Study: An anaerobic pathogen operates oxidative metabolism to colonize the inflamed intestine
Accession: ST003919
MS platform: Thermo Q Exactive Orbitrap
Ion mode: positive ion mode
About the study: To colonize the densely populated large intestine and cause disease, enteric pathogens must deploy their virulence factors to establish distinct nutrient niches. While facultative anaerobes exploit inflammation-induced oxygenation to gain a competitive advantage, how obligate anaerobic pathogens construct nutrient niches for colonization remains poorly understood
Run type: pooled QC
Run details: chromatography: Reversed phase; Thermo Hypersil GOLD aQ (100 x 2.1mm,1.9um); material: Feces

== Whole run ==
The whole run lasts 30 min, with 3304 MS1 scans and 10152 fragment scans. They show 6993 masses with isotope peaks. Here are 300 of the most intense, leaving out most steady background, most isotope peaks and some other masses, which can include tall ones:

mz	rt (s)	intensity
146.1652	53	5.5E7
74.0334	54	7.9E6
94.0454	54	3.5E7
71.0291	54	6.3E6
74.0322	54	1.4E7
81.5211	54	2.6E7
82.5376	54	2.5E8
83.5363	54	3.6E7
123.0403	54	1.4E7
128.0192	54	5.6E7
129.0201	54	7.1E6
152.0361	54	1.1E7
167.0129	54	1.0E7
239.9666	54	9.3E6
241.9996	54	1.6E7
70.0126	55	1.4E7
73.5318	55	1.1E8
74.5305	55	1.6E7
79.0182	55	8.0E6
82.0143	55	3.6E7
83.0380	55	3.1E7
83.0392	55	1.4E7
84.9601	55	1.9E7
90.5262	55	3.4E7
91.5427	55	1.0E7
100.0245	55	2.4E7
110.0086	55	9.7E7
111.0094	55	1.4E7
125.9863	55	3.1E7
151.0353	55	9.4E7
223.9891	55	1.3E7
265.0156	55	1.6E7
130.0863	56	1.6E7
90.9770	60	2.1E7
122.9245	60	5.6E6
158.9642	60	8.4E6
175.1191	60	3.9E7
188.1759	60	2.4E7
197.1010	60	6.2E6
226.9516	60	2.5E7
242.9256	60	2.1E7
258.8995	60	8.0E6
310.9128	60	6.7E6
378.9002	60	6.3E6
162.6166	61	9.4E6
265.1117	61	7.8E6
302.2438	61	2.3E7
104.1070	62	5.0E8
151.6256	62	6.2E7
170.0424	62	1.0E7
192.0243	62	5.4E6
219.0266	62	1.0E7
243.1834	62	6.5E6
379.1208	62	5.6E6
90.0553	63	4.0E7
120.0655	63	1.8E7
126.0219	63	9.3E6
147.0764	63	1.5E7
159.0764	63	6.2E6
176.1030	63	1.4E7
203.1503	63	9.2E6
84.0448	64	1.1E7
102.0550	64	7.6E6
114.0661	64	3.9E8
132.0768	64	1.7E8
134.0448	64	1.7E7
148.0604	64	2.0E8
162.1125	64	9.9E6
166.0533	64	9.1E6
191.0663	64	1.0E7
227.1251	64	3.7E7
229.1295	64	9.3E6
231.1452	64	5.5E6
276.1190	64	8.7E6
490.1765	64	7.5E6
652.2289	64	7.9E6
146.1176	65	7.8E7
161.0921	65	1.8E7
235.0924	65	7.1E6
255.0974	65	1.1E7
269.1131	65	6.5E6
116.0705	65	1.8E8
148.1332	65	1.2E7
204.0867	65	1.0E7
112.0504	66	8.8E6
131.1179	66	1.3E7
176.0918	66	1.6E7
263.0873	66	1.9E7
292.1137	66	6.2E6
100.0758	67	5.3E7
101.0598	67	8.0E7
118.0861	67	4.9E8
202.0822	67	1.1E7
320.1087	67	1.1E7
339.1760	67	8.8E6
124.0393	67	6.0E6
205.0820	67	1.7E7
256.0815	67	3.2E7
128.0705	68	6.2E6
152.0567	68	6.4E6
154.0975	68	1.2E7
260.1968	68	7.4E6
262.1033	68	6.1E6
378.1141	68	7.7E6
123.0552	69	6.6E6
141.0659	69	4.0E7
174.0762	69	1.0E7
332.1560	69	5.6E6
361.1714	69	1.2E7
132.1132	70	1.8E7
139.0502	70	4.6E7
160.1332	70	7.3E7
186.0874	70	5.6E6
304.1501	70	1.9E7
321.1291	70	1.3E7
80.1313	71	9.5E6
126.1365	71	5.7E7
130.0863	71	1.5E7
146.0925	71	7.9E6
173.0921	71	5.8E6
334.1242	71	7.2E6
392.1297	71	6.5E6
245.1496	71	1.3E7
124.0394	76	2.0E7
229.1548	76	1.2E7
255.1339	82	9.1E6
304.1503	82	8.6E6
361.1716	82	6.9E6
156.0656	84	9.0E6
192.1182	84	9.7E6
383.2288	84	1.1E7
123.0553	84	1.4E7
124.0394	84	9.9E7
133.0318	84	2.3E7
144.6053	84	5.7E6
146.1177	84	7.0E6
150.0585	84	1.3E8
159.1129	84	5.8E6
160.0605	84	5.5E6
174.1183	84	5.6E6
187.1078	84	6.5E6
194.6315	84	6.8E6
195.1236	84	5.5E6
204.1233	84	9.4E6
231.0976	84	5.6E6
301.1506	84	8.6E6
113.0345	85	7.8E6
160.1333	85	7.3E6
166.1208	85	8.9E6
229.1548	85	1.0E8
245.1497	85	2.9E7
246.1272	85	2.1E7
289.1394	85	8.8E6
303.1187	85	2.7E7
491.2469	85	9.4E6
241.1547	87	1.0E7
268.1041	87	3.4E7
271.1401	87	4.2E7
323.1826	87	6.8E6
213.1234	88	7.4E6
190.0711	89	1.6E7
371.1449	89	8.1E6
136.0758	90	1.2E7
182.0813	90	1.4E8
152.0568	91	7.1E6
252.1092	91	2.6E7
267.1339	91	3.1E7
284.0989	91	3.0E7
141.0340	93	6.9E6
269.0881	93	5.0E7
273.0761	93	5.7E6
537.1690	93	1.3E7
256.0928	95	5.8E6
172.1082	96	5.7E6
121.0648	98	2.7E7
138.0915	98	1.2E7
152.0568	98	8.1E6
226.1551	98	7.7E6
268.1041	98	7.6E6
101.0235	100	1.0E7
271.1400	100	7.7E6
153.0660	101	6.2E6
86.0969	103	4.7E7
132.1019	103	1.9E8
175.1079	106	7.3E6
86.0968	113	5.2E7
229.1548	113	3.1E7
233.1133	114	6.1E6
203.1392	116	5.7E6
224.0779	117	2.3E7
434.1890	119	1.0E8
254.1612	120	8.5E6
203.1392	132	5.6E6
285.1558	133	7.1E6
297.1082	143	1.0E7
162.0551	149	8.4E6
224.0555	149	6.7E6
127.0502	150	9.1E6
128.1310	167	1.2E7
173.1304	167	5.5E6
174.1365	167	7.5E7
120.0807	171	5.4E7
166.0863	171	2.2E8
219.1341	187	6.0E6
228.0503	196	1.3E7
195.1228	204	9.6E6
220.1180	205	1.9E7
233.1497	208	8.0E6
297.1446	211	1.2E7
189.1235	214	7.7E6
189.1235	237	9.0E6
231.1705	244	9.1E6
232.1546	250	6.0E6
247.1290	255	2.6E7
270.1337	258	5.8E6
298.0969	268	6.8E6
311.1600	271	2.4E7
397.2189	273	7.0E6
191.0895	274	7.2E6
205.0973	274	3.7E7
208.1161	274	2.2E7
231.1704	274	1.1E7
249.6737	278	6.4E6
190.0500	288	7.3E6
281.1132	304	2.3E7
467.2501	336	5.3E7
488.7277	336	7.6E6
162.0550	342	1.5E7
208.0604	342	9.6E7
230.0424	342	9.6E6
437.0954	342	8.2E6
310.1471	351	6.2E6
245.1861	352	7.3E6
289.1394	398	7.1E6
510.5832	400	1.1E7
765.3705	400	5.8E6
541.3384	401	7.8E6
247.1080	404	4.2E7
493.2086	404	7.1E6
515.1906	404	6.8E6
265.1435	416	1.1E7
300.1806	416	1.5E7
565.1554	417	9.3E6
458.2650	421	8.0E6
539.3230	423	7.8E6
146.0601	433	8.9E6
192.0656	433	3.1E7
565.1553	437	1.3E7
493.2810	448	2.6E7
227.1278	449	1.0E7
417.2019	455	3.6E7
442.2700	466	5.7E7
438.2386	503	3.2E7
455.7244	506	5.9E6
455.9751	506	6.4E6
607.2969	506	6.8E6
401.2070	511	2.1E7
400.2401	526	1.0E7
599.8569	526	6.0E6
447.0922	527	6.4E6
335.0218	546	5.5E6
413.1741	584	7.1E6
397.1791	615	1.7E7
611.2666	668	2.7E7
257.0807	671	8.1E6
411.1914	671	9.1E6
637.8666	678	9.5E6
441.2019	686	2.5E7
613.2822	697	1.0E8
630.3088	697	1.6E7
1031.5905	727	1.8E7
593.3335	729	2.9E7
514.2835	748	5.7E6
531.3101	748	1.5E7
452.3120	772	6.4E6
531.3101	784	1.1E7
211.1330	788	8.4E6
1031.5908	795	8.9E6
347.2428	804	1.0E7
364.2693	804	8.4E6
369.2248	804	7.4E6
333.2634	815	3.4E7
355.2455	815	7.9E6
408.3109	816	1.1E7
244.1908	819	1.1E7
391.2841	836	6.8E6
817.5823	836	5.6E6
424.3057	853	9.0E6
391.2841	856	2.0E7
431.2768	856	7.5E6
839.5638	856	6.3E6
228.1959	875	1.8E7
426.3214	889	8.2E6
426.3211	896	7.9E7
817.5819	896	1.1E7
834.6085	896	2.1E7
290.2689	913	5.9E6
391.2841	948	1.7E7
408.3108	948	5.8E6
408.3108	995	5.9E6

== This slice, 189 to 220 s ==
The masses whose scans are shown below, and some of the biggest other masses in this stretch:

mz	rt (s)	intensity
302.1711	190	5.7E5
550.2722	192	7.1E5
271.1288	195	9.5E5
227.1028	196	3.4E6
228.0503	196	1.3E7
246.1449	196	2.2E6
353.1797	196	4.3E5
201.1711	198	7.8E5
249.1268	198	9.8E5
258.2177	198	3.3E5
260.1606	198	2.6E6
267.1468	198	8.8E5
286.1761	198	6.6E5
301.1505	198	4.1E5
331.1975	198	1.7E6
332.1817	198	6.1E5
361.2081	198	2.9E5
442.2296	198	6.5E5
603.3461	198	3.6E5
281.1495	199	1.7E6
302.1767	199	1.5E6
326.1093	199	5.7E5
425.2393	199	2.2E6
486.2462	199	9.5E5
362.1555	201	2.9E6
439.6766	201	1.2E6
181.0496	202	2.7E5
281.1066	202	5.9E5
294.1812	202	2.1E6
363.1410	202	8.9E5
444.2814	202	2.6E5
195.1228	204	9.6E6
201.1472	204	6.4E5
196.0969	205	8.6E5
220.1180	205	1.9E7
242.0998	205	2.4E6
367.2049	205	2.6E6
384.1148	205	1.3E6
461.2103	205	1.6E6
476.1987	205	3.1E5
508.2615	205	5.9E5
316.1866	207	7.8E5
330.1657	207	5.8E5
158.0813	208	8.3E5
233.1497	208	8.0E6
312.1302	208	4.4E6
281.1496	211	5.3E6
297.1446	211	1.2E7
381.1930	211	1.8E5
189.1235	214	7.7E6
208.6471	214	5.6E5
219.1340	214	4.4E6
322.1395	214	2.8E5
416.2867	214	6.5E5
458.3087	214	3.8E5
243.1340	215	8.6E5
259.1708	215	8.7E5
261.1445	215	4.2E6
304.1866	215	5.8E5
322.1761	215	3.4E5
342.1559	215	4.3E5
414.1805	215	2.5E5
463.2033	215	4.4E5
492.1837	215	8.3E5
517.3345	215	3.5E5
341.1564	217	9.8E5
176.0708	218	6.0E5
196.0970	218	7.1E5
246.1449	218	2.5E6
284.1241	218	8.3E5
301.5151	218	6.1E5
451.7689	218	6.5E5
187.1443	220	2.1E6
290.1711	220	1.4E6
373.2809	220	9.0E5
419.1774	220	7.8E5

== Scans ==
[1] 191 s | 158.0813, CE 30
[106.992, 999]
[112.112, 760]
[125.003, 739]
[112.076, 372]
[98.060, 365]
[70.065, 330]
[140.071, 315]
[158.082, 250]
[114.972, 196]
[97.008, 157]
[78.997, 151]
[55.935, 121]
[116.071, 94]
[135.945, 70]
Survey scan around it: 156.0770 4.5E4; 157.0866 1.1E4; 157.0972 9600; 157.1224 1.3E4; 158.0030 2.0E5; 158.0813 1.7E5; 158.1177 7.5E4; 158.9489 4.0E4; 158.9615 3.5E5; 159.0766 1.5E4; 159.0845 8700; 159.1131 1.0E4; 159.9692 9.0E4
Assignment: Composition C7H12NO3+; not identified further. Much of the strong signal is not assigned to this ion. The spectrum may be mixed.

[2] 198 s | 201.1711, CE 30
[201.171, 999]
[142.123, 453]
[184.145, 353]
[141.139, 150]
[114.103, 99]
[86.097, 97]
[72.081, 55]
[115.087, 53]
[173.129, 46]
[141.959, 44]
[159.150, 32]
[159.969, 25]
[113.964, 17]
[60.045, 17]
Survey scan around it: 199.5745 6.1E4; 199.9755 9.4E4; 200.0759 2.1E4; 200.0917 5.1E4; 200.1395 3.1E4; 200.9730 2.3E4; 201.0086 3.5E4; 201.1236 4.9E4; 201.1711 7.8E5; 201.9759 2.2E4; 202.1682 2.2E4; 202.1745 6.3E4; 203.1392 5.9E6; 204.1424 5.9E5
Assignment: Likely formula C9H20N4O ([M+H]+, ion C9H21N4O+). Confidence 0.98. Likely class: Carboxylic acids and derivatives.
Annotated peaks: 72.081 = C4H10N+ (C5H11N3O lost); 86.097 = C5H12N+ (C4H9N3O lost); 114.103 = C5H12N3+ (C4H9NO lost); 115.087 = C5H11N2O+ (C4H10N2 lost); 141.139 = C8H17N2+ (CH4N2O lost); 142.123 = C8H16NO+ (CH5N3 lost); 159.150 = C8H19N2O+ (CH2N2 lost); 184.145 = C9H18N3O+ (NH3 lost); 201.171 = precursor
Ranked candidates for C9H20N4O [M+H]+: 20% N-[4-(diaminomethylideneamino)butyl]butanamide, CCCC(=O)NCCCCNC(=N)N; 80% something else

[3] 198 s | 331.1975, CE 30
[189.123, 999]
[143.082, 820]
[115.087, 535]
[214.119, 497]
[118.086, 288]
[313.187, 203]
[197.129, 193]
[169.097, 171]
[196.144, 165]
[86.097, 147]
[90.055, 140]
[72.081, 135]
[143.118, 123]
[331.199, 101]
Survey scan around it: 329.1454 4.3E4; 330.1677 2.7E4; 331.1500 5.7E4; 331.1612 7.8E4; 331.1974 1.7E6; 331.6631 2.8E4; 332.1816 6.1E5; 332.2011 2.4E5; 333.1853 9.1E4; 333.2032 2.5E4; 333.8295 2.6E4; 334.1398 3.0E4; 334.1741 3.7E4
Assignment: Likely formula C14H26N4O5 ([M+H]+, ion C14H27N4O5+). Confidence 0.99.
Annotated peaks: 72.081 = C4H10N+; 86.097 = C5H12N+; 90.055 = C3H8NO2+; 115.087 = C5H11N2O+; 118.086 = C5H12NO2+; 143.082 = C6H11N2O2+ (C8H16N2O3 lost); 143.118 = C7H15N2O+ (C7H12N2O4 lost); 169.097 = C8H13N2O2+ (C6H14N2O3 lost); 189.123 = C8H17N2O3+ (C6H10N2O2 lost); 196.144 = C10H18N3O+ (C4H9NO4 lost); 197.129 = C10H17N2O2+ (C4H10N2O3 lost); 214.119 = C9H16N3O3+ (C5H11NO2 lost); 313.187 = C14H25N4O4+ (H2O lost); 331.199 = precursor
Ranked candidates for C14H26N4O5 [M+H]+: 44% CC(N)C(=O)NC(C)C(=O)NC(C)C(=O)NC(C(=O)O)C(C)C; 56% something else

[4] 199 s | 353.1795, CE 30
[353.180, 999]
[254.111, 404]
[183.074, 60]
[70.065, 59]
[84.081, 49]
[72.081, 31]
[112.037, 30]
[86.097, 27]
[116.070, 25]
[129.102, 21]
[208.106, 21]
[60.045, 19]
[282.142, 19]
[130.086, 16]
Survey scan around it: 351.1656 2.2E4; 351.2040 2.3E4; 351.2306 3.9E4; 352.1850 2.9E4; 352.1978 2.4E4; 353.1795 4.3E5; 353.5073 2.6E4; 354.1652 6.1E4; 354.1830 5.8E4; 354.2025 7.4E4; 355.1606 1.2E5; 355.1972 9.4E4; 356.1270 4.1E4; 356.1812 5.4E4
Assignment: Elutes with scan 3, and together they fit one molecule, C14H26N4O5, as [M+H]+ there and [M+Na]+ here. Tentatively CC(N)C(=O)NC(C)C(=O)NC(C)C(=O)NC(C(=O)O)C(C)C or a related isomer (C14H26N4O5, [M+Na]+). Confidence 0.52. Likely class: Polypeptides.
Annotated peaks: 60.045 = C2H6NO+; 70.065 = C4H8N+; 72.081 = C4H10N+; 84.081 = C5H10N+; 86.097 = C5H12N+; 112.037 = C3H7NNaO2+; 116.070 = C5H10NO2+; 129.102 = C6H13N2O+; 183.074 = C6H12N2NaO3+ (C8H14N2O2 lost); 208.106 = C8H15N3NaO2+ (C6H11NO3 lost); 254.111 = C9H17N3NaO4+ (C5H9NO lost); 353.180 = precursor

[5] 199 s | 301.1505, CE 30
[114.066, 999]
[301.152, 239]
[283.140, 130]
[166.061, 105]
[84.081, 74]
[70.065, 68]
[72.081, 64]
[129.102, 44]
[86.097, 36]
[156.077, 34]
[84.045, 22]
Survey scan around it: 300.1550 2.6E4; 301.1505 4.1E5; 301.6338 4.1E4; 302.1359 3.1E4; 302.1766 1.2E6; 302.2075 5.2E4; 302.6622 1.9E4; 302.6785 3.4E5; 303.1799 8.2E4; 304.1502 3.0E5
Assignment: Likely formula C12H20N4O5 ([M+H]+, ion C12H21N4O5+). Confidence 0.84.
Annotated peaks: 70.065 = C4H8N+; 72.081 = C4H10N+; 84.081 = C5H10N+; 114.066 = C4H8N3O+ (C8H13NO4 lost); 129.102 = C6H13N2O+ (C6H8N2O4 lost); 166.061 = C7H8N3O2+ (C5H13NO3 lost); 283.140 = C12H19N4O4+ (H2O lost); 301.152 = precursor

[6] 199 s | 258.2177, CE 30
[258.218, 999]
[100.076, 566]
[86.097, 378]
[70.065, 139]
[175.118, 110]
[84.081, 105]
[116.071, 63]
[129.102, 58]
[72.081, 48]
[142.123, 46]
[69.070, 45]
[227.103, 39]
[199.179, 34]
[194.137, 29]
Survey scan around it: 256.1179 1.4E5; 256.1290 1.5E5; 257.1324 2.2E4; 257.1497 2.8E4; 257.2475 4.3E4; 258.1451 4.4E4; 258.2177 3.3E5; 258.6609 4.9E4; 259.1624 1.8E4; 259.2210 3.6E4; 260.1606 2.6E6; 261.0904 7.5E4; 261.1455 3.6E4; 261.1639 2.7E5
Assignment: Likely formula C13H27N3O2 ([M+H]+, ion C13H28N3O2+). Confidence 0.90.
Annotated peaks: 69.070 = C5H9+ (C8H19N3O2 lost); 70.065 = C4H8N+ (C9H20N2O2 lost); 72.081 = C4H10N+ (C9H18N2O2 lost); 84.081 = C5H10N+ (C8H18N2O2 lost); 86.097 = C5H12N+ (C8H16N2O2 lost); 100.076 = C5H10NO+ (C8H18N2O lost); 116.071 = C5H10NO2+ (C8H18N2 lost); 129.102 = C6H13N2O+ (C7H15NO lost); 142.123 = C8H16NO+ (C5H12N2O lost); 258.218 = precursor

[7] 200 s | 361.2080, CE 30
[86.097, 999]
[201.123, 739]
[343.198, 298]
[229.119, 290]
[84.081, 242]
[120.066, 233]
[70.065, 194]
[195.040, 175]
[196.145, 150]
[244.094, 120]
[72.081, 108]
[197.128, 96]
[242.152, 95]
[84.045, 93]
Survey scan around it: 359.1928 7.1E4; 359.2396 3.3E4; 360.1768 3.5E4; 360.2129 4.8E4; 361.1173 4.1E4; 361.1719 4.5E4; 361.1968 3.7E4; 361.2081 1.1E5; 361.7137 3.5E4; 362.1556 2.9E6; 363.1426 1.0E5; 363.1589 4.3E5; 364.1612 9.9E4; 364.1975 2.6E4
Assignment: Likely formula C15H28N4O6 ([M+H]+, ion C15H29N4O6+). Confidence 0.96.
Annotated peaks: 70.065 = C4H8N+; 72.081 = C4H10N+; 84.045 = C4H6NO+; 84.081 = C5H10N+; 86.097 = C5H12N+; 120.066 = C4H10NO3+; 195.040 = C8H7N2O4+; 196.145 = C10H18N3O+ (C5H11NO5 lost); 197.128 = C10H17N2O2+ (C5H12N2O4 lost); 201.123 = C9H17N2O3+ (C6H12N2O3 lost); 229.119 = C10H17N2O4+ (C5H12N2O2 lost); 244.094 = C9H14N3O5+ (C6H15NO lost); 343.198 = C15H27N4O5+ (H2O lost)

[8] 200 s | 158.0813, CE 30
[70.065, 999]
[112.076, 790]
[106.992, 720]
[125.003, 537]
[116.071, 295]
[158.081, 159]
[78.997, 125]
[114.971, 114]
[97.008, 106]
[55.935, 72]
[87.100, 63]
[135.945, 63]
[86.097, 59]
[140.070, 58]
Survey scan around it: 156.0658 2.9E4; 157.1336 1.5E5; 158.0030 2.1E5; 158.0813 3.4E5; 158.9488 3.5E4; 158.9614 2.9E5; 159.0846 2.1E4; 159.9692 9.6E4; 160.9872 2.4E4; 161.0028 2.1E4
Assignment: [M+H]+ of C7H11NO3, probably N-acetylproline, CC(=O)N1CCCC1C(=O)O. Confidence 0.78. Likely class: Carboxylic acids and derivatives.
Annotated peaks: 70.065 = C4H8N+ pyrrolinium (proline/pyrrolidine immonium); 86.097 = C5H12N+ (C2O3 lost); 112.076 = C6H10NO+ (CH2O2 lost); 116.071 = C5H10NO2+ (C2H2O lost); 140.070 = C7H10NO2+ (H2O lost); 158.081 = precursor
Ranked candidates for C7H11NO3 [M+H]+: 78% N-acetylproline, CC(=O)N1CCCC1C(=O)O; 3% 2-acetamidopent-4-enoic acid, C=CCC(NC(C)=O)C(=O)O; 19% something else

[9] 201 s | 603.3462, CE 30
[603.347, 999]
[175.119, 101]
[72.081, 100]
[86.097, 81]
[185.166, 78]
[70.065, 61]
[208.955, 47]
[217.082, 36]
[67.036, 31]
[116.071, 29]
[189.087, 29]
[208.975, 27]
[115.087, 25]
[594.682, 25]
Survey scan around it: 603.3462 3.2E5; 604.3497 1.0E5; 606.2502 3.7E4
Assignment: Likely formula C25H46N8O9 ([M+H]+, ion C25H47N8O9+). Confidence 0.97.
Annotated peaks: 70.065 = C4H8N+; 72.081 = C4H10N+; 86.097 = C5H12N+; 115.087 = C5H11N2O+; 116.071 = C5H10NO2+; 175.119 = C6H15N4O2+; 185.166 = C10H21N2O+; 603.347 = precursor

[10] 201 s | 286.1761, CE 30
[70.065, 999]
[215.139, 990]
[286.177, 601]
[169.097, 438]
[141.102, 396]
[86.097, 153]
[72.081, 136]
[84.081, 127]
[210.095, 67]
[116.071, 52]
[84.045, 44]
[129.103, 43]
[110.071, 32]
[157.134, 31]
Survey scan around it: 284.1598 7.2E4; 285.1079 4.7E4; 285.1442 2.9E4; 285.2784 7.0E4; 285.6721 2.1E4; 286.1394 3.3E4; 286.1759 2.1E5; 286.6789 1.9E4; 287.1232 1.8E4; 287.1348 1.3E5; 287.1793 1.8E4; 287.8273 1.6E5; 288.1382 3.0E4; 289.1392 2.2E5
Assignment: Tentatively Ala-Pro-Val, CC(N)C(=O)N1CCCC1C(=O)NC(C(=O)O)C(C)C or a related isomer (C13H23N3O4, [M+H]+). Confidence 0.65. Likely class: Carboxylic acids and derivatives.
Annotated peaks: 70.065 = C4H8N+; 72.081 = C4H10N+; 84.045 = C4H6NO+; 84.081 = C5H10N+; 86.097 = C5H12N+; 116.071 = C5H10NO2+ (C8H14N2O2 lost); 129.103 = C6H13N2O+ (C7H11NO3 lost); 141.102 = C7H13N2O+ (C6H11NO3 lost); 169.097 = C8H13N2O2+ (C5H11NO2 lost); 215.139 = C10H19N2O3+ (C3H5NO lost); 286.177 = precursor

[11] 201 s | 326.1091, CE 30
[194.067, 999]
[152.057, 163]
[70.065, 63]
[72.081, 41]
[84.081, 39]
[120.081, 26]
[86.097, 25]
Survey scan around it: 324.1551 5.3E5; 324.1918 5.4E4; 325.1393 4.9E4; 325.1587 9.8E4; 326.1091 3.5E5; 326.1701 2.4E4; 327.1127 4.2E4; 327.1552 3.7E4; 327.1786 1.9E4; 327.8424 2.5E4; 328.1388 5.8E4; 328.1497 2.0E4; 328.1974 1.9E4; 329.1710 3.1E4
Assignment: Likely formula C12H15N5O6 ([M+H]+, ion C12H16N5O6+). Confidence 0.97.
Annotated peaks: 70.065 = C4H8N+; 72.081 = C4H10N+; 152.057 = C5H6N5O+ (C7H10O5 lost); 194.067 = C7H8N5O2+ (C5H8O4 lost)
Ranked candidates for C12H15N5O6 [M+H]+: 37% CC(=O)Nc1nc2c(ncn2C2OC(CO)C(O)C2O)c(=O)[nH]1; 63% something else

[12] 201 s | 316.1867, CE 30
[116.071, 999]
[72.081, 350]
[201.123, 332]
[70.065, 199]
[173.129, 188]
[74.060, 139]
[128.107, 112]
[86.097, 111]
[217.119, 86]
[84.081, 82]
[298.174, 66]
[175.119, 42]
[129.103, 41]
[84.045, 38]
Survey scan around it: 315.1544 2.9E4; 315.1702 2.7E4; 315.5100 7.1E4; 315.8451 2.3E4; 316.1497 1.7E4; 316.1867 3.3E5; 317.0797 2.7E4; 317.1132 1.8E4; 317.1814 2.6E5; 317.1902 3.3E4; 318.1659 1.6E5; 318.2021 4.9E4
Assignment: Tentatively Thr-Val-Pro, CC(C)C(NC(=O)C(N)C(C)O)C(=O)N1CCCC1C(=O)O or a related isomer (C14H25N3O5, [M+H]+). Confidence 0.51. Likely class: Carboxylic acids and derivatives.
Annotated peaks: 70.065 = C4H8N+; 72.081 = C4H10N+; 74.060 = C3H8NO+; 84.081 = C5H10N+; 86.097 = C5H12N+; 116.071 = C5H10NO2+; 128.107 = C7H14NO+ (C7H12N2O4 lost); 129.103 = C6H13N2O+ (C8H13NO4 lost); 173.129 = C8H17N2O2+ (C6H9NO3 lost); 201.123 = C9H17N2O3+ (C5H9NO2 lost); 217.119 = C9H17N2O4+ (C5H9NO lost)
Ranked candidates for C14H25N3O5 [M+H]+: 24% Thr-Val-Pro, CC(C)C(NC(=O)C(N)C(C)O)C(=O)N1CCCC1C(=O)O; 9% Val-Thr-Pro, CC(C)C(N)C(=O)NC(C(=O)N1CCCC1C(=O)O)C(C)O; 67% something else

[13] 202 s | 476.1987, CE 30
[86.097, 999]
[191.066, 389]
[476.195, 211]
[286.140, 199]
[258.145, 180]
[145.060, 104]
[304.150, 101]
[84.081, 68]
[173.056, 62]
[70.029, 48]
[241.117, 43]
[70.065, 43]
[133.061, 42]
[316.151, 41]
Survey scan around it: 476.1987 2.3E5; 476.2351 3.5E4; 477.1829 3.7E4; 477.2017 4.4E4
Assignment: Likely formula C18H29N5O10 ([M+H]+, ion C18H30N5O10+). Confidence 0.98. Likely class: Polypeptides.
Annotated peaks: 70.029 = C3H4NO+; 70.065 = C4H8N+; 84.081 = C5H10N+; 86.097 = C5H12N+; 133.061 = C4H9N2O3+; 145.060 = C5H9N2O3+; 173.056 = C6H9N2O4+; 191.066 = C6H11N2O5+; 258.145 = C11H20N3O4+; 286.140 = C12H20N3O5+ (C6H10N2O5 lost); 304.150 = C12H22N3O6+ (C6H8N2O4 lost); 316.151 = C13H22N3O6+ (C5H8N2O4 lost); 476.195 = precursor

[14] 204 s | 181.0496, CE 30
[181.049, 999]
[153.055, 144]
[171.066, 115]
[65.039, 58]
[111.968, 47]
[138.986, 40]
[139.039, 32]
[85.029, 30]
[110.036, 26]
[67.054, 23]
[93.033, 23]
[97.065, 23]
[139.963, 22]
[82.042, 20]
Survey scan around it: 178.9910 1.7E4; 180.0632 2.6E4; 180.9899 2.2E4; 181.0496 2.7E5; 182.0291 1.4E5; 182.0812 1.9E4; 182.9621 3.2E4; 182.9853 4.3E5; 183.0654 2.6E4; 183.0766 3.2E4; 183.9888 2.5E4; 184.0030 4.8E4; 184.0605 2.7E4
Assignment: Tentatively Syringic acid, COc1cc(C(=O)O)cc(OC)c1O or a related isomer (C9H10O5, [M+H-H2O]+). Confidence 0.66. Likely class: Benzene and substituted derivatives.
Annotated peaks: 65.039 = C5H5+ (C4H4O4 lost); 67.054 = C5H7+ (C4H2O4 lost); 85.029 = C4H5O2+ (C5H4O2 lost); 93.033 = C6H5O+ (C3H4O3 lost); 97.065 = C6H9O+ (C3O3 lost); 110.036 = C6H6O2+•; 139.039 = C7H7O3+ (C2H2O lost); 153.055 = C8H9O3+ (CO lost); 181.049 = precursor
Ranked candidates for C9H10O5 [M+H-H2O]+: 42% Syringic acid, COc1cc(C(=O)O)cc(OC)c1O; 4% 3-Hydroxy-4,5-dimethoxybenzoic acid, COc1cc(C(=O)O)cc(O)c1OC; 54% something else

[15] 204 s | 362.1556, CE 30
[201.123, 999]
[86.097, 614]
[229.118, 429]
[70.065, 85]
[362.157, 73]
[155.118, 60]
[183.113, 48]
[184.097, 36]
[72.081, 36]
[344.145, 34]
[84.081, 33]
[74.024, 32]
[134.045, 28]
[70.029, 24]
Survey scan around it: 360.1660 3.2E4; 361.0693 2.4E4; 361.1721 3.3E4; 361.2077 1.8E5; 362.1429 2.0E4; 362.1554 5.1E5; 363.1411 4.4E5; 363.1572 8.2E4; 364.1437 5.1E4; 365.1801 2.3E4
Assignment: Likely formula C14H23N3O8 ([M+H]+, ion C14H24N3O8+). Confidence 0.99. Likely class: Peptidomimetics.
Annotated peaks: 70.065 = C4H8N+; 86.097 = C5H12N+; 155.118 = C8H15N2O+; 183.113 = C9H15N2O2+ (C5H9NO6 lost); 201.123 = C9H17N2O3+ (C5H7NO5 lost); 229.118 = C10H17N2O4+ (C4H7NO4 lost); 362.157 = precursor
Ranked candidates for C14H23N3O8 [M+H]+: 10% Asp-Ile-Asp, CCC(C)C(NC(=O)C(N)CC(=O)O)C(=O)NC(CC(=O)O)C(=O)O; 8% Asp-Leu-Asp, CC(C)CC(NC(=O)C(N)CC(=O)O)C(=O)NC(CC(=O)O)C(=O)O; 4% CC(C)CC(NC(=O)CC(N)C(=O)O)C(=O)NC(CC(=O)O)C(=O)O (in silico); 78% something else

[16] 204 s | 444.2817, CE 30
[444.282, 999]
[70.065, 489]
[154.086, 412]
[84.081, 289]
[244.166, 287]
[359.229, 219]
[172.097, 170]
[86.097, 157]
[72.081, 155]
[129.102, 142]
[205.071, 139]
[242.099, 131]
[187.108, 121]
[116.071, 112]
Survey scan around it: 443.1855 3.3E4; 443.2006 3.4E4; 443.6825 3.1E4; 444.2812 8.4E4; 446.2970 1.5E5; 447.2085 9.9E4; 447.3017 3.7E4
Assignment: Ion formula probably C20H38N5O6+. Confidence 0.59.
Annotated peaks: 70.065 = C4H8N+; 72.081 = C4H10N+; 84.081 = C5H10N+; 86.097 = C5H12N+; 116.071 = C5H10NO2+; 129.102 = C6H13N2O+; 154.086 = C8H12NO2+; 172.097 = C8H14NO3+; 187.108 = C8H15N2O3+; 244.166 = C11H22N3O3+; 359.229 = C16H31N4O5+ (C4H7NO lost); 444.282 = precursor

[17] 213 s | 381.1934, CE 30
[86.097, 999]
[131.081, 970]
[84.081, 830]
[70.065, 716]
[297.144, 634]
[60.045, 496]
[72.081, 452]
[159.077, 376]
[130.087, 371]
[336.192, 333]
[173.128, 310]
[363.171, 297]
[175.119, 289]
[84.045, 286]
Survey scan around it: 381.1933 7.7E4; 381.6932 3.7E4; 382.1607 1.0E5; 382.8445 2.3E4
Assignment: Low-mass fragments fit 159.077 C6H11N2O3+, 131.081 C5H11N2O2+, 130.087 C6H12NO2+, 86.097 C5H12N+, 84.081 C5H10N+, 84.045 C4H6NO+, 72.081 C4H10N+, 70.065 C4H8N+, 60.045 C2H6NO+. Commonly read as 86.097 (leucine or isoleucine immonium), 84.081 (lysine or pipecolate immonium), 84.045 (glutamate or glutamine fragment), though other structures fit. Formula candidates: C19H30N2O4P+ 0.12.

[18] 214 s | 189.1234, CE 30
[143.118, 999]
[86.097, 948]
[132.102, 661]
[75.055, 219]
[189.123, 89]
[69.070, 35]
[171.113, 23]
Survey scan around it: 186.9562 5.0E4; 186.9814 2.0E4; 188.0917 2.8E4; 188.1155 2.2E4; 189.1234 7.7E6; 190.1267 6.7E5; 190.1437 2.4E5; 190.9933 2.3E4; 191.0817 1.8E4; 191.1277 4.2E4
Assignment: Composition C8H17N2O3+; not identified further. Confidence 1.00. Likely class: Carboxylic acids and derivatives.
Annotated peaks: 75.055 = C2H7N2O+ (C6H10O2 lost); 86.097 = C5H12N+ (C3H5NO3 lost); 132.102 = C6H14NO2+ (C2H3NO lost); 143.118 = C7H15N2O+ (CH2O2 lost); 189.123 = precursor

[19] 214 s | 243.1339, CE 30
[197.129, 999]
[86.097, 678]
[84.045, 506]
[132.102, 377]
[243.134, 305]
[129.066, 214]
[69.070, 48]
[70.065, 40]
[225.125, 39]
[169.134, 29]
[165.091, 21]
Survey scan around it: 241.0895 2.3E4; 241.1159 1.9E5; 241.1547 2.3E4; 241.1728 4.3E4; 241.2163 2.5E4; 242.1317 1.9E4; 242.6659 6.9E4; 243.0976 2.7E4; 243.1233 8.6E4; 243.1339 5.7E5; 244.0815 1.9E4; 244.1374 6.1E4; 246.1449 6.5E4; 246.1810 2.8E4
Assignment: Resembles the [M+H]+ spectrum of Pyroglutamylvaline (CC(C)C(NC(=O)C1CCC(=O)N1)C(=O)O, m/z 229.1183); the precursor differs by +CH2. Ion C11H19N2O4+, neutral C11H18N2O4. Suggests one more CH2 (methylated form or homolog). The link is tentative.
Annotated peaks: 69.070 = C5H9+ (C6H10N2O4 lost); 70.065 = C4H8N+ (C7H11NO4 lost); 84.045 = C4H6NO+ (C7H13NO3 lost); 86.097 = C5H12N+ (C6H7NO4 lost); 129.066 = C5H9N2O2+ (C6H10O2 lost); 132.102 = C6H14NO2+ (C5H5NO2 lost); 169.134 = C9H17N2O+ (C2H2O3 lost); 197.129 = C10H17N2O2+ (CH2O2 lost); 243.134 = precursor

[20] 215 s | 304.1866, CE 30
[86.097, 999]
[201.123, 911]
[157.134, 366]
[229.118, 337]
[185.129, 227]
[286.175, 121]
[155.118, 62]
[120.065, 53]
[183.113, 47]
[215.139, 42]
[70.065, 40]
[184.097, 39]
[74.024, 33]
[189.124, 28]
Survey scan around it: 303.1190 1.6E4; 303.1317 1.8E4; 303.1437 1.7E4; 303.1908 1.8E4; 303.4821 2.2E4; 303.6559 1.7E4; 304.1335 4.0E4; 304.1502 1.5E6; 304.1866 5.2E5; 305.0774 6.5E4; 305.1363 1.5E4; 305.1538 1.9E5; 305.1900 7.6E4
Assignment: Likely formula C13H25N3O5 ([M+H]+, ion C13H26N3O5+). Confidence 0.94.
Annotated peaks: 86.097 = C5H12N+; 120.065 = C4H10NO3+ (C9H16N2O2 lost); 155.118 = C8H15N2O+ (C5H11NO4 lost); 157.134 = C8H17N2O+ (C5H9NO4 lost); 183.113 = C9H15N2O2+ (C4H11NO3 lost); 185.129 = C9H17N2O2+ (C4H9NO3 lost); 201.123 = C9H17N2O3+ (C4H9NO2 lost); 215.139 = C10H19N2O3+ (C3H7NO2 lost); 229.118 = C10H17N2O4+ (C3H9NO lost)

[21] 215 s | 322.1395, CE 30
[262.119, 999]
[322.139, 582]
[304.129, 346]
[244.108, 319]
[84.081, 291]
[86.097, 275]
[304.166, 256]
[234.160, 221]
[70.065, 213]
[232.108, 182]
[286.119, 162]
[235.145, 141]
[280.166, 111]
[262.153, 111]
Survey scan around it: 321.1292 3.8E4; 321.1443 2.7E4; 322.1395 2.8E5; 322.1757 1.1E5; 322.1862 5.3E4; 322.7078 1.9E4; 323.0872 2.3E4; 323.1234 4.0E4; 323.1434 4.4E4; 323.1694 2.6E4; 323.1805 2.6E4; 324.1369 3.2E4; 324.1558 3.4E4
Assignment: Likely formula C15H19N3O5 ([M+H]+, ion C15H20N3O5+). Confidence 0.88.
Annotated peaks: 70.065 = C4H8N+; 84.081 = C5H10N+; 86.097 = C5H12N+; 232.108 = C12H14N3O2+ (C3H6O3 lost); 234.160 = C13H20N3O+ (C2O4 lost); 235.145 = C13H19N2O2+ (C2HNO3 lost); 244.108 = C13H14N3O2+ (C2H6O3 lost); 262.119 = C13H16N3O3+ (C2H4O2 lost); 286.119 = C15H16N3O3+ (2 H2O lost); 304.129 = C15H18N3O4+ (H2O lost); 322.139 = precursor

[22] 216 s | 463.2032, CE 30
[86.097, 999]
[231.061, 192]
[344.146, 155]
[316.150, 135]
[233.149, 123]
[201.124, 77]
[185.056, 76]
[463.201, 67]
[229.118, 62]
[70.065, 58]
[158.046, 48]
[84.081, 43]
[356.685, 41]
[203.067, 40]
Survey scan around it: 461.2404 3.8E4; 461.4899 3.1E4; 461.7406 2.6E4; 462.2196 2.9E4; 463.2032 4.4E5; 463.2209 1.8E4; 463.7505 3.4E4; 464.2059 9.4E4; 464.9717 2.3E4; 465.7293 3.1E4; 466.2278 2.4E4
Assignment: Likely formula C18H30N4O10 ([M+H]+, ion C18H31N4O10+). Confidence 0.99.
Annotated peaks: 70.065 = C4H8N+; 84.081 = C5H10N+; 86.097 = C5H12N+; 158.046 = C6H8NO4+; 185.056 = C7H9N2O4+; 201.124 = C9H17N2O3+; 229.118 = C10H17N2O4+; 231.061 = C8H11N2O6+; 233.149 = C10H21N2O4+; 316.150 = C13H22N3O6+ (C5H9NO4 lost); 344.146 = C14H22N3O7+ (C4H9NO3 lost); 463.201 = precursor

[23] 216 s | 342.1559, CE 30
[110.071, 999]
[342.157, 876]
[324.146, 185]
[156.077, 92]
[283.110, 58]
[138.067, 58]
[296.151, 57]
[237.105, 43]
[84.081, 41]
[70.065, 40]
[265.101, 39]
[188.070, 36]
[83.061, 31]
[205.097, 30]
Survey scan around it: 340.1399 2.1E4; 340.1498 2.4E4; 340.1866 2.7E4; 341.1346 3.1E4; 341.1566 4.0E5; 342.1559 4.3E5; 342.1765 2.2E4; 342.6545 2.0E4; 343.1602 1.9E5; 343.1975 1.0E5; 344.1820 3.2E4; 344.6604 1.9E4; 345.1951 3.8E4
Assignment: C17H19N5O3, seen as [M+H]+. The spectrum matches His Trp from METLIN, NC(Cc1c[nH]cn1)C(=O)NC(Cc1c[nH]c2ccccc12)C(=O)O (MSI level 2). Isomers are not excluded. (Organic acids and derivatives / Carboxylic acids and derivatives).
Annotated peaks: 83.061 = C4H7N2+ (piece *Cc1c[nH]cn1); 110.071 = C5H8N3+ histidine immonium; 138.067 = C6H8N3O+ (piece *C(=O)C(N)Cc1c[nH]cn1); 156.077 = C6H10N3O2+ (C11H10N2O lost); 188.070 = C11H10NO2+ (piece *C(Cc1c[nH]c2ccccc12)C(=O)O); 205.097 = C11H13N2O2+ (piece *NC(Cc1c[nH]c2ccccc12)C(=O)O); 296.151 = C16H18N5O+ (CH2O2 lost); 324.146 = C17H18N5O2+ (H2O lost); 342.157 = precursor

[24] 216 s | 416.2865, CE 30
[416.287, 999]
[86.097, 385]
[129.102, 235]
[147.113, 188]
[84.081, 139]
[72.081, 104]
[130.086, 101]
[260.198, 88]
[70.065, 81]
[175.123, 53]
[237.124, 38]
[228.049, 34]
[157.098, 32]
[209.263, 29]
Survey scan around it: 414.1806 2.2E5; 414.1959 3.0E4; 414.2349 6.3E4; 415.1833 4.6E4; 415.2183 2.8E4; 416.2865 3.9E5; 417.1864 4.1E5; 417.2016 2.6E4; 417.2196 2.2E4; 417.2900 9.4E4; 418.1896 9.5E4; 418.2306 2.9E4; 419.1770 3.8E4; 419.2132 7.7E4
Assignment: Likely formula C19H37N5O5 ([M+H]+, ion C19H38N5O5+). Confidence 0.97. Likely class: Polypeptides.
Annotated peaks: 70.065 = C4H8N+; 72.081 = C4H10N+; 84.081 = C5H10N+; 86.097 = C5H12N+; 129.102 = C6H13N2O+; 130.086 = C6H12NO2+; 147.113 = C6H15N2O2+; 157.098 = C7H13N2O2+; 175.123 = C11H15N2+; 260.198 = C12H26N3O3+ (C7H12N2O2 lost); 416.287 = precursor

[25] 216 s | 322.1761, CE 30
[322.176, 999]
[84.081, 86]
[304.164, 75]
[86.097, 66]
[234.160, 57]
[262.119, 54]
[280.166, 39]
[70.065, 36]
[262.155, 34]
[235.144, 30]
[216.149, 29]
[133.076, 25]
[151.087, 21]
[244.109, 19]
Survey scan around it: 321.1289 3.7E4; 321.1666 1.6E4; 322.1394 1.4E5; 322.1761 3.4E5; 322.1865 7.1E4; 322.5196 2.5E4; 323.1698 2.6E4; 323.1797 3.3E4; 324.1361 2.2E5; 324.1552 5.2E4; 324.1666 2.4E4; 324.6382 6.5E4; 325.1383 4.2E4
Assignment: Composition C16H24N3O4+; not identified further. Confidence 0.99.
Annotated peaks: 70.065 = C4H8N+; 84.081 = C5H10N+; 86.097 = C5H12N+; 133.076 = C8H9N2+ (C8H15NO4 lost); 151.087 = C8H11N2O+ (C8H13NO3 lost); 216.149 = C13H18N3+ (C3H6O4 lost); 234.160 = C13H20N3O+ (C3H4O3 lost); 235.144 = C13H19N2O2+ (C3H5NO2 lost); 244.109 = C13H14N3O2+; 262.119 = C13H16N3O3+ (C3H8O lost); 262.155 = C14H20N3O2+ (C2H4O2 lost); 280.166 = C14H22N3O3+ (C2H2O lost); 322.176 = precursor

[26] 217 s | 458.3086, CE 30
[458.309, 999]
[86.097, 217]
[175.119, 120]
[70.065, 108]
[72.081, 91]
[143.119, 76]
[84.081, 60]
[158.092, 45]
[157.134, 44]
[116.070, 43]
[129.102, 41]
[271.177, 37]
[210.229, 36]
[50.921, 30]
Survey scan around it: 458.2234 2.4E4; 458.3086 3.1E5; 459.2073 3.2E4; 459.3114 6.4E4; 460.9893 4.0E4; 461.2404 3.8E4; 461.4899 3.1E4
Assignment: Likely formula C20H39N7O5 ([M+H]+, ion C20H40N7O5+). Confidence 0.97. Likely class: Polypeptides.
Annotated peaks: 70.065 = C4H8N+; 72.081 = C4H10N+; 84.081 = C5H10N+; 86.097 = C5H12N+; 116.070 = C5H10NO2+; 129.102 = C6H13N2O+; 143.119 = C7H15N2O+; 157.134 = C8H17N2O+; 158.092 = C6H12N3O2+; 175.119 = C6H15N4O2+; 271.177 = C12H23N4O3+ (C8H17N3O2 lost); 458.309 = precursor

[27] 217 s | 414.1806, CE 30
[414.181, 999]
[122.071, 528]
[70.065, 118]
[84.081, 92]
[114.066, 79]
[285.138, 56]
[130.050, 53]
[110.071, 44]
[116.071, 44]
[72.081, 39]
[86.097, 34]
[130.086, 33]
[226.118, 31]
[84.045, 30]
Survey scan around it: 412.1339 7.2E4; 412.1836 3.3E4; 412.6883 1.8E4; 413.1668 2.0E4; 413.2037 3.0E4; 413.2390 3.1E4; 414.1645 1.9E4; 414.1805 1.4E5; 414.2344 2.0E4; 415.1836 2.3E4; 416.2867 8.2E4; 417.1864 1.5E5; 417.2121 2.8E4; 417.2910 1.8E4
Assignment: Losses from the precursor: C5H7NO3 to 285.138. Low-mass fragments fit 130.086 C6H12NO2+, 130.050 C5H8NO3+, 122.071 C6H8N3+, 116.071 C5H10NO2+, 114.066 C4H8N3O+, 110.071 C5H8N3+, 86.097 C5H12N+, 84.081 C5H10N+, 84.045 C4H6NO+, 72.081 C4H10N+, 70.065 C4H8N+. Commonly read as 84.081 (lysine or pipecolate immonium), 70.065 (proline immonium), though other structures fit. Formula candidates: C17H28N5O5S+ 0.22; C25H24N3O3+ 0.10.

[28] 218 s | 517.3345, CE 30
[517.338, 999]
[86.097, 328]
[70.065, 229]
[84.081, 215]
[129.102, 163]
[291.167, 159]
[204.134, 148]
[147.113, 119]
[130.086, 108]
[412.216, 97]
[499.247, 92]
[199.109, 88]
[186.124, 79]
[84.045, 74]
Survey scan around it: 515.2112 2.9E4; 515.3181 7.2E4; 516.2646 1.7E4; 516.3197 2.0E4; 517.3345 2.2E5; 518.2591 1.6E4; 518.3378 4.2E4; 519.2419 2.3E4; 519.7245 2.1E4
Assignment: Low-mass fragments fit 147.113 C6H15N2O2+, 130.086 C6H12NO2+, 129.102 C6H13N2O+, 86.097 C5H12N+, 84.045 C4H6NO+, 70.065 C4H8N+. Commonly read as 86.097 (leucine or isoleucine immonium), 84.045 (glutamate or glutamine fragment), 70.065 (proline immonium), though other structures fit.

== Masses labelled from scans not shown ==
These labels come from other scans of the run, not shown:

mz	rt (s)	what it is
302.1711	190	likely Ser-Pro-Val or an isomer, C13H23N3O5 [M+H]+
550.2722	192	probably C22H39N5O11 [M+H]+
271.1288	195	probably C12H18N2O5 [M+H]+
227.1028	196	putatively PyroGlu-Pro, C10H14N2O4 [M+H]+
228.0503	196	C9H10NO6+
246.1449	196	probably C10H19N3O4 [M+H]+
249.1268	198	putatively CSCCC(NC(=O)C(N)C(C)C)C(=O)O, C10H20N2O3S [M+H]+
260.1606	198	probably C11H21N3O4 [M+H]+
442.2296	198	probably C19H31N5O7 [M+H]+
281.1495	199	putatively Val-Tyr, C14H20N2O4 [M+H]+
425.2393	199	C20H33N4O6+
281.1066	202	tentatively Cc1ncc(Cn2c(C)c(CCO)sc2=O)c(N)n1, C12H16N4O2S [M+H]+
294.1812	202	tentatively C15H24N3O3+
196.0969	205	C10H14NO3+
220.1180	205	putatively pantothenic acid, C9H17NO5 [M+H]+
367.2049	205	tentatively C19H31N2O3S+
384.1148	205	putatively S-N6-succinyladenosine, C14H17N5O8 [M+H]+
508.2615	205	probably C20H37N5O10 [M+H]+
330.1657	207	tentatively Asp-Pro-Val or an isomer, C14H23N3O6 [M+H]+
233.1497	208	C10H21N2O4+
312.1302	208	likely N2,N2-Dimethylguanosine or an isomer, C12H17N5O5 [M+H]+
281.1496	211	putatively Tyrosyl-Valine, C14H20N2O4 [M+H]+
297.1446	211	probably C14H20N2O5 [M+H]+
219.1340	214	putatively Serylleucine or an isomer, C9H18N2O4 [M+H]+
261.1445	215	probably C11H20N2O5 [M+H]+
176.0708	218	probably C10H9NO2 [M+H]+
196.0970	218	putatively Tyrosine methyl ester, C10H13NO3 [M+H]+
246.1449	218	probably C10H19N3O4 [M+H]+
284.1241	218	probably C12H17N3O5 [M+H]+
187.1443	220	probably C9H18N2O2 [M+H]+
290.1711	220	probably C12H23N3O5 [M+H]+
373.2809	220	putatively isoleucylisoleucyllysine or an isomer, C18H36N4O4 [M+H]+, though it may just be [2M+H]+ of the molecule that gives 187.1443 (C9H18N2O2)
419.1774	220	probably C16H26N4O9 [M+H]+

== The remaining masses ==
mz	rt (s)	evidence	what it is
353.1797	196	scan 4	tentatively CC(N)C(=O)NC(C)C(=O)NC(C)C(=O)NC(C(=O)O)C(C)C or an isomer, C14H26N4O5 [M+Na]+
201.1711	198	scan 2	probably C9H20N4O [M+H]+
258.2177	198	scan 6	probably C13H27N3O2 [M+H]+
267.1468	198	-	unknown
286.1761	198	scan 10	tentatively Ala-Pro-Val or an isomer, C13H23N3O4 [M+H]+
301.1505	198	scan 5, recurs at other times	probably C12H20N4O5 [M+H]+ (perhaps background, or a peak's tail)
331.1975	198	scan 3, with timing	probably [M+H]+ of the molecule that gives 353.1797 (C14H26N4O5)
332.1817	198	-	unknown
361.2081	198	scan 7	probably C15H28N4O6 [M+H]+
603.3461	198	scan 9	probably C25H46N8O9 [M+H]+
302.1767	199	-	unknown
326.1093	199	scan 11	probably C12H15N5O6 [M+H]+
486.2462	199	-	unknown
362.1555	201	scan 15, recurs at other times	probably C14H23N3O8 [M+H]+ (perhaps background, or a peak's tail)
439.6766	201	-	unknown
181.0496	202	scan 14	tentatively Syringic acid or an isomer, C9H10O5 [M+H-H2O]+
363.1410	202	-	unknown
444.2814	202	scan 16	tentatively C20H38N5O6+
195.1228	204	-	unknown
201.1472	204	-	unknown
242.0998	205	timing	probably [M+Na]+ of the molecule that gives 220.1180 (putatively pantothenic acid)
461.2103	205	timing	probably [2M+Na]+ of the molecule that gives 220.1180 (putatively pantothenic acid)
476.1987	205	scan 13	probably C18H29N5O10 [M+H]+
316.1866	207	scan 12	tentatively Thr-Val-Pro or an isomer, C14H25N3O5 [M+H]+
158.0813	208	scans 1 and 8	likely N-acetylproline, C7H11NO3 [M+H]+
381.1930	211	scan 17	unknown
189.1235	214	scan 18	C8H17N2O3+
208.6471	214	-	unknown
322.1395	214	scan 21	probably C15H19N3O5 [M+H]+
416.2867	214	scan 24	probably C19H37N5O5 [M+H]+
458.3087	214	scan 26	probably C20H39N7O5 [M+H]+
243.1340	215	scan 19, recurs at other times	probably C11H18N2O4 [M+H]+ (perhaps background, or a peak's tail)
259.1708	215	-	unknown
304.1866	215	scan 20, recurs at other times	probably C13H25N3O5 [M+H]+ (perhaps background, or a peak's tail)
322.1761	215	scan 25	C16H24N3O4+
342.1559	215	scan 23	putatively His Trp from METLIN, C17H19N5O3 [M+H]+
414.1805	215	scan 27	unknown
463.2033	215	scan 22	probably C18H30N4O10 [M+H]+
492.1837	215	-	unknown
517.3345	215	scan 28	unknown
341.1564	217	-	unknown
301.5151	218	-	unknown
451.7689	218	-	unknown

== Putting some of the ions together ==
- At 196 s, 2 masses probably come from one molecule, tentatively CC(N)C(=O)NC(C)C(=O)NC(C)C(=O)NC(C(=O)O)C(C)C or an isomer (C14H26N4O5): 353.1797 [M+Na]+ and 331.1975 [M+H]+.
- At 205 s, 3 masses probably come from one molecule, putatively pantothenic acid (C9H17NO5): 220.1180 [M+H]+, 242.0998 [M+Na]+ and 461.2103 [2M+Na]+.